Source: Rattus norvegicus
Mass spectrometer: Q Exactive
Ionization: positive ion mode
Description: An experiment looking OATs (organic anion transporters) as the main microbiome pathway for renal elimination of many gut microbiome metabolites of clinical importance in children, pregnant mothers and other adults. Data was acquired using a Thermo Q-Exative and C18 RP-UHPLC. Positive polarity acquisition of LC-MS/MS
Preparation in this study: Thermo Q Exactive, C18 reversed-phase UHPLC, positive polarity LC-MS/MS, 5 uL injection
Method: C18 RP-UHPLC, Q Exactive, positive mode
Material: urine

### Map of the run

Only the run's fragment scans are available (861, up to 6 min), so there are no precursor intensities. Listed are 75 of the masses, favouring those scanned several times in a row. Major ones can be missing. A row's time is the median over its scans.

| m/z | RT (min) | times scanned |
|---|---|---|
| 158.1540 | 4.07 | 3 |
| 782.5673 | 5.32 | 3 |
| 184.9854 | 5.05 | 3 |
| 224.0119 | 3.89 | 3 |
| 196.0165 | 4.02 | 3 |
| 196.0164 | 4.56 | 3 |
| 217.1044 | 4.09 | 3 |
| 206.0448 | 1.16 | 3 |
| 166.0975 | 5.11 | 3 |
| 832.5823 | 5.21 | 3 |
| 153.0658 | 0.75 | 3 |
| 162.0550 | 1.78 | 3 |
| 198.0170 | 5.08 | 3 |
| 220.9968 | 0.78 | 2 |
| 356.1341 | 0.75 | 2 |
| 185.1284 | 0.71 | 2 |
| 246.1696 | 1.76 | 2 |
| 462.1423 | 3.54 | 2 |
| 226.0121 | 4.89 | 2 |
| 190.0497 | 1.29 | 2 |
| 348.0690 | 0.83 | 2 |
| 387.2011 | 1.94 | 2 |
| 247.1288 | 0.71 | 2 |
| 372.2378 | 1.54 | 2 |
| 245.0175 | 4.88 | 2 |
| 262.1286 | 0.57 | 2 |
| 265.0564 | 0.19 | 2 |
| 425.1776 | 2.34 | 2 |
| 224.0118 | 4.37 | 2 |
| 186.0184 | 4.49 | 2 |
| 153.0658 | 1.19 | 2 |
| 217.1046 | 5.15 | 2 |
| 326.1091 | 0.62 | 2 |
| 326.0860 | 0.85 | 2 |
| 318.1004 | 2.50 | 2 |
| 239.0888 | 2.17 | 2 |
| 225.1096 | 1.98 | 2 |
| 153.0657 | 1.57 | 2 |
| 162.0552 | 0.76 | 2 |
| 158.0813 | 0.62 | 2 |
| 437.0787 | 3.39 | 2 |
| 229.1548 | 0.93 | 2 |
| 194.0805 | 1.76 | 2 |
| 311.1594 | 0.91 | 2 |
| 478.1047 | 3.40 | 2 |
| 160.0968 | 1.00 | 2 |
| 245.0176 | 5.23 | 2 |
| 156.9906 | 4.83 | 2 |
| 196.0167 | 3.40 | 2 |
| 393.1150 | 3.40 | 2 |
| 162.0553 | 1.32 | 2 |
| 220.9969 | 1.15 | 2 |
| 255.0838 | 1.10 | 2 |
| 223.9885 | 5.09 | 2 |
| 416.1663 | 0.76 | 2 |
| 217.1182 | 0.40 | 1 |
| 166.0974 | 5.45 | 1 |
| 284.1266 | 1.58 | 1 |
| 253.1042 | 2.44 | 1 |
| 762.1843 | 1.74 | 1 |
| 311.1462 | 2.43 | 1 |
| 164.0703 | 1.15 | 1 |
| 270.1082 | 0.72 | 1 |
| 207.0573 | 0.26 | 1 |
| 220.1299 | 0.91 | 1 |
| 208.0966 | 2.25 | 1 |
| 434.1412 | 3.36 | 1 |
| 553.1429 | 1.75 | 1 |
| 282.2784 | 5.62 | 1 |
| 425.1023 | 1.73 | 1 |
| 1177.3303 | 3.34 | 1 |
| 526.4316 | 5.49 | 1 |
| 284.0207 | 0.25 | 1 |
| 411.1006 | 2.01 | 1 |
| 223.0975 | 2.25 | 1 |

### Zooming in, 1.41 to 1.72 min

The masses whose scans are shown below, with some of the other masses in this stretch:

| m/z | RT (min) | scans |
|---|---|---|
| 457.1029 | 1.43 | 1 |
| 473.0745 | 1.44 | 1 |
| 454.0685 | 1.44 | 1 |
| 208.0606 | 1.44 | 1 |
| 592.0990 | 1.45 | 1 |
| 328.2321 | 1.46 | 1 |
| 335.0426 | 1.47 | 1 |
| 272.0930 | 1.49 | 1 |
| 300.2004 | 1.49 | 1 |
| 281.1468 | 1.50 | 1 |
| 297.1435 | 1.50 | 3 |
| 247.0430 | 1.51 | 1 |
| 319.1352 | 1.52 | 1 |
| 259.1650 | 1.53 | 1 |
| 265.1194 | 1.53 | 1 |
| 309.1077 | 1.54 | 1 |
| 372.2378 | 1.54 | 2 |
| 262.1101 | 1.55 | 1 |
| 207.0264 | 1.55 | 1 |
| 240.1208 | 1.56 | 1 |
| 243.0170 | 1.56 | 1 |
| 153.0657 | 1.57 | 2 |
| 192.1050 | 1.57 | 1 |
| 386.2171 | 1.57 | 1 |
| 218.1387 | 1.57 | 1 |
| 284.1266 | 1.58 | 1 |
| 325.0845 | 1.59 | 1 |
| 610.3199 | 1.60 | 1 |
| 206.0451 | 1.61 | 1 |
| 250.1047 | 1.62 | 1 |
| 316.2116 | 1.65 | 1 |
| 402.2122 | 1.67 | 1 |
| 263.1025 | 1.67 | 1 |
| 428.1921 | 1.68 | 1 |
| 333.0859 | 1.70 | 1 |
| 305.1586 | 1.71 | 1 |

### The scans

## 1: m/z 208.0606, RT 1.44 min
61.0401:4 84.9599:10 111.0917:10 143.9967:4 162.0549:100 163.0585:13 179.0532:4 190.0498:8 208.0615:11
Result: Likely formula C10H9NO4 ([M+H]+, ion C10H10NO4+). Estimated probability 0.90.
Peak assignments:
- 208.0615 = precursor
- 190.0498 = C10H8NO3+ (loss of H2O)
- 162.0549 = C9H8NO2+ (loss of CH2O2)

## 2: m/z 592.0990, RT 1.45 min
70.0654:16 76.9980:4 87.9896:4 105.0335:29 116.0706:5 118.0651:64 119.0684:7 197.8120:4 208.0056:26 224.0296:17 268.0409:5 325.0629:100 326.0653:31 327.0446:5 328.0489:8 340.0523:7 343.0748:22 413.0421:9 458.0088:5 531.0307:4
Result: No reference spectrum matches. Formula: undetermined. Small ions: 118.0651 C8H8N+, 70.0654 C4H8N+.

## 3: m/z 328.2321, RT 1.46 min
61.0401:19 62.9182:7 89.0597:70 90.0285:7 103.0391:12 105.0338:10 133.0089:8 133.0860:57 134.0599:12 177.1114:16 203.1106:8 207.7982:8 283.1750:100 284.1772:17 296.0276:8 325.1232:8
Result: Tentatively CCOCCOCCOCCOCCOCCOCCO (C14H30O7, [M+NH4]+). Estimated probability 0.59.
Peak assignments:
- 283.1750 = C12H27O7+ (loss of C2H7N)
- 177.1114 = C8H17O4+
- 133.0860 = C6H13O3+
- 105.0338 = C7H5O+
- 103.0391 = C4H7O3+
- 89.0597 = C4H9O2+
Ranked candidates for C14H30O7 [M+NH4]+:
- CCOCCOCCOCCOCCOCCOCCO: 0.59
- not listed: 0.41

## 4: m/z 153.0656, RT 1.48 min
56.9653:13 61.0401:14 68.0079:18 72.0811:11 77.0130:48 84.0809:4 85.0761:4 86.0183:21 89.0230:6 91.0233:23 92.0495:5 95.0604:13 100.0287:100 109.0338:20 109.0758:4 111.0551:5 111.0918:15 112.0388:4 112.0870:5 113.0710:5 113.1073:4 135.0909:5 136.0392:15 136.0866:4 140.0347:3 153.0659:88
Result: Likely formula C7H8N2O2 ([M+H]+, ion C7H9N2O2+). Some main peaks are unassigned, so the spectrum may be mixed.

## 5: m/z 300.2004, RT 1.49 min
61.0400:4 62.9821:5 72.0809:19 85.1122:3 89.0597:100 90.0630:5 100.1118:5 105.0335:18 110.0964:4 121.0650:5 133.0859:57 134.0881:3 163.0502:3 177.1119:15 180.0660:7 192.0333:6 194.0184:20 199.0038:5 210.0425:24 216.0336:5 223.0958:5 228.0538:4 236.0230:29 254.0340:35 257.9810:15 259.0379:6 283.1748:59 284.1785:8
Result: [M+NH4]+ of C12H26O7, probably Hexaethylene glycol, OCCOCCOCCOCCOCCOCCO. Estimated probability 0.78.
Peak assignments:
- 283.1748 = C12H27O7+ (loss of NH3)
- 133.0859 = C6H13O3+
- 121.0650 = C8H9O+
- 105.0335 = C7H5O+
- 89.0597 = C4H9O2+
Ranked candidates for C12H26O7 [M+NH4]+:
- Hexaethylene glycol, OCCOCCOCCOCCOCCOCCO: 0.78
- not listed: 0.22

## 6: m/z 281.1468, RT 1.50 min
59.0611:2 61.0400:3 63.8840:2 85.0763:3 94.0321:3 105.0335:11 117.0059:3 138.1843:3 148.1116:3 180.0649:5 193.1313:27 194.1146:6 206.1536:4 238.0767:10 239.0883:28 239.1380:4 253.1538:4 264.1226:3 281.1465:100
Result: Best ion formula, uncertain: C12H22N2NaO4+. Estimated probability 0.78.
Peak assignments:
- 281.1465 = precursor
- 239.1380 = C12H19N2O3+
- 194.1146 = C9H17NNaO2+ (loss of C3H5NO2)
- 193.1313 = C9H18N2NaO+ (loss of C3H4O3)
- 180.0649 = C9H10NO3+
- 148.1116 = C10H14N+
- 105.0335 = C7H5O+
- 85.0763 = C4H9N2+
- 59.0611 = C2H7N2+

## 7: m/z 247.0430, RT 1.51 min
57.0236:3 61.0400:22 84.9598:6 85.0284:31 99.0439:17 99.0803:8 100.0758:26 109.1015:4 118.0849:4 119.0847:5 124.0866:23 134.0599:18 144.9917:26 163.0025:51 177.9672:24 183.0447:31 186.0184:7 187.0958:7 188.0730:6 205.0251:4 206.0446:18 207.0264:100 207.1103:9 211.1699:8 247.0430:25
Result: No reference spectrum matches. Formula: undetermined. Small ions: 99.0439 C5H7O2+, 85.0284 C4H5O2+.

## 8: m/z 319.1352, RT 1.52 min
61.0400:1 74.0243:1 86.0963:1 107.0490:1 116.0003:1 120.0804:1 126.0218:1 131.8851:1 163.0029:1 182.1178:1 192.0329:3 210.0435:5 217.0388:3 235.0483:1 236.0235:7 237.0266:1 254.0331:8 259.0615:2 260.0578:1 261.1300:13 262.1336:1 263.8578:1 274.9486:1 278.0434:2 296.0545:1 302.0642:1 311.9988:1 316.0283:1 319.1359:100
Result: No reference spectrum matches. Formula: undetermined. Small ions: 107.0490 C7H7O+, 86.0963 C5H12N+.

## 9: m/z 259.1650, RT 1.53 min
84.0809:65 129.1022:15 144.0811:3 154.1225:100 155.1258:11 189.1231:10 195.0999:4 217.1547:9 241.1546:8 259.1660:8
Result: Likely formula C12H22N2O4 ([M+H]+, ion C12H23N2O4+). Estimated probability 0.96. Class: Carboxylic acids and derivatives.
Peak assignments:
- 259.1660 = precursor
- 241.1546 = C12H21N2O3+ (loss of H2O)
- 217.1547 = C10H21N2O3+ (loss of C2H2O)
- 189.1231 = C8H17N2O3+ (loss of C4H6O)
- 154.1225 = C9H16NO+
- 129.1022 = C6H13N2O+
- 84.0809 = C5H10N+
Ranked candidates for C12H22N2O4 [M+H]+:
- CCCC(=O)NCCCCC(NC(C)=O)C(=O)O (in silico): 0.20
- not listed: 0.80

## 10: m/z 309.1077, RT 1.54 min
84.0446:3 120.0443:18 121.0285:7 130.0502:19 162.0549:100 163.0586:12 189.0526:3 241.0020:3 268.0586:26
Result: [M+H]+ of C14H16N2O6, probably 2-[(4-acetamidobenzoyl)amino]pentanedioic acid, CC(=O)Nc1ccc(C(=O)NC(CCC(=O)O)C(=O)O)cc1. Estimated probability 0.72.
Peak assignments:
- 162.0549 = C9H8NO2+
- 130.0502 = C5H8NO3+
- 121.0285 = C7H5O2+
- 120.0443 = C7H6NO+
Ranked candidates for C14H16N2O6 [M+H]+:
- 2-[(4-acetamidobenzoyl)amino]pentanedioic acid, CC(=O)Nc1ccc(C(=O)NC(CCC(=O)O)C(=O)O)cc1: 0.72
- not listed: 0.28

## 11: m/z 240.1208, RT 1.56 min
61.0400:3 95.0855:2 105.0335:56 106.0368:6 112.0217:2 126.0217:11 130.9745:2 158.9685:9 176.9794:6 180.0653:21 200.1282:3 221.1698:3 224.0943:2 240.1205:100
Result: Likely formula C10H19NO4 ([M+Na]+, ion C10H19NNaO4+). This ion alone may not settle the call. Estimated probability 0.93.
Peak assignments:
- 240.1205 = precursor
- 200.1282 = C10H18NO3+ (loss of HNaO)
- 105.0335 = C7H5O+

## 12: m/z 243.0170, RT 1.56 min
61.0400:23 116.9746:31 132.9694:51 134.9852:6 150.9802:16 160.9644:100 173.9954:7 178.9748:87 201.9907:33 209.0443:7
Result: Likely inorganic or metal-containing ion. Estimated probability 0.80.

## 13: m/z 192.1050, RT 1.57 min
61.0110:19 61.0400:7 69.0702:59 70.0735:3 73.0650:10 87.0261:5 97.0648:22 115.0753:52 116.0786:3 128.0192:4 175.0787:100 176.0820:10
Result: The ion is C8H18NO2S+. Estimated probability 1.00.
Peak assignments:
- 175.0787 = C8H15O2S+ (loss of NH3)
- 115.0753 = C6H11O2+ (loss of C2H7NS)
- 97.0648 = C6H9O+
- 87.0261 = C4H7S+
- 73.0650 = C4H9O+
- 69.0702 = C5H9+
- 61.0110 = C2H5S+

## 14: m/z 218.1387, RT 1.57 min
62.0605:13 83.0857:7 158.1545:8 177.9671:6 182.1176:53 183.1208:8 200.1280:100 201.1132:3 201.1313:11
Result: Elutes with scan 11, and the two masses fit one molecule, C10H19NO4, as [M+Na]+ there and [M+H]+ here. The ion is then C10H20NO4+.
Peak assignments:
- 200.1280 = C10H18NO3+ (loss of H2O)
- 182.1176 = C10H16NO2+ (loss of 2 H2O)
- 83.0857 = C6H11+
- 62.0605 = C2H8NO+

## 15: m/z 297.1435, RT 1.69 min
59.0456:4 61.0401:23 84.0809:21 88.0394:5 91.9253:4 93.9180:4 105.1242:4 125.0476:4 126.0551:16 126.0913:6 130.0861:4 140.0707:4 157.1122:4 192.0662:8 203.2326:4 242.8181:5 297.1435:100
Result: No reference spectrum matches. Formula candidates: C14H21N2O5+ 0.26. Small ions: 140.0707 C7H10NO2+, 130.0861 C6H12NO2+, 126.0913 C7H12NO+, 126.0551 C6H8NO2+, 88.0394 C3H6NO2+, 84.0809 C5H10N+.

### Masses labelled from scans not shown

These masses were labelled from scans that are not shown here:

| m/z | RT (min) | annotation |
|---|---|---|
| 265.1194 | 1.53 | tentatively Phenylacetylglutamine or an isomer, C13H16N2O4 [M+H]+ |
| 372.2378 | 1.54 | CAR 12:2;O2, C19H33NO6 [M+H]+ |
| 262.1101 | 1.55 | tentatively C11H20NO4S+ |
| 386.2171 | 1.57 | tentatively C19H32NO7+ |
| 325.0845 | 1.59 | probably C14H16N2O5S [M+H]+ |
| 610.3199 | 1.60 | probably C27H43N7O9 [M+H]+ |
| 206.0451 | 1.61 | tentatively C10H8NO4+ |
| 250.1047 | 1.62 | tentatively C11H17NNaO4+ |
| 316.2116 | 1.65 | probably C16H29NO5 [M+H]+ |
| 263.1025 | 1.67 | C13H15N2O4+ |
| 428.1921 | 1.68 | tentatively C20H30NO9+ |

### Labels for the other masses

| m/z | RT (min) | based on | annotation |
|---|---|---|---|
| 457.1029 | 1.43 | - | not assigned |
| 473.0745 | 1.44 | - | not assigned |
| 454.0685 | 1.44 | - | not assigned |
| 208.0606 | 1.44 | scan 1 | probably C10H9NO4 [M+H]+ |
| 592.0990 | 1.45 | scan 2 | not assigned |
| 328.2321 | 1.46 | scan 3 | tentatively CCOCCOCCOCCOCCOCCOCCO, C14H30O7 [M+NH4]+, usually a lab contaminant |
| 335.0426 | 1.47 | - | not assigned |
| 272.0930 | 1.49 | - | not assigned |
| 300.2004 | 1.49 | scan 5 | likely Hexaethylene glycol, C12H26O7 [M+NH4]+, usually a lab contaminant |
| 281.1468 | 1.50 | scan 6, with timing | probably [M+Na]+ of the molecule that gives 259.1650 (C12H22N2O4) |
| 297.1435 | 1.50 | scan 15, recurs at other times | not assigned (perhaps background, or a peak's tail) |
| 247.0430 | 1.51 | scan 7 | not assigned |
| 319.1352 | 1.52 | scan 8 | not assigned |
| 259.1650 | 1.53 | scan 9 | probably C12H22N2O4 [M+H]+ |
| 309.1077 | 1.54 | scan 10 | likely 2-[(4-acetamidobenzoyl)amino]pentanedioic acid, C14H16N2O6 [M+H]+ |
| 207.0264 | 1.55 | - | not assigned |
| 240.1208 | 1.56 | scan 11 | probably C10H19NO4 [M+Na]+ |
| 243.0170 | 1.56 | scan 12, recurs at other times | probably an inorganic or metal-containing ion (perhaps background, or a peak's tail) |
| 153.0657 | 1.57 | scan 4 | probably C7H8N2O2 [M+H]+ (the spectrum may be mixed) |
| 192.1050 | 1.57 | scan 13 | C8H18NO2S+ |
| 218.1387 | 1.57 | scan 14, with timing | probably [M+H]+ of the molecule that gives 240.1208 (C10H19NO4) |
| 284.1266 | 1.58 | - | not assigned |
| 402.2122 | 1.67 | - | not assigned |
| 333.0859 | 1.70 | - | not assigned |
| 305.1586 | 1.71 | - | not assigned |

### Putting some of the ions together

- At 1.53 min, 2 masses probably come from one molecule, C12H22N2O4: 259.1650 [M+H]+ and 281.1468 [M+Na]+.
- At 1.56 min, 2 masses probably come from one molecule, C10H19NO4: 240.1208 [M+Na]+ and 218.1387 [M+H]+.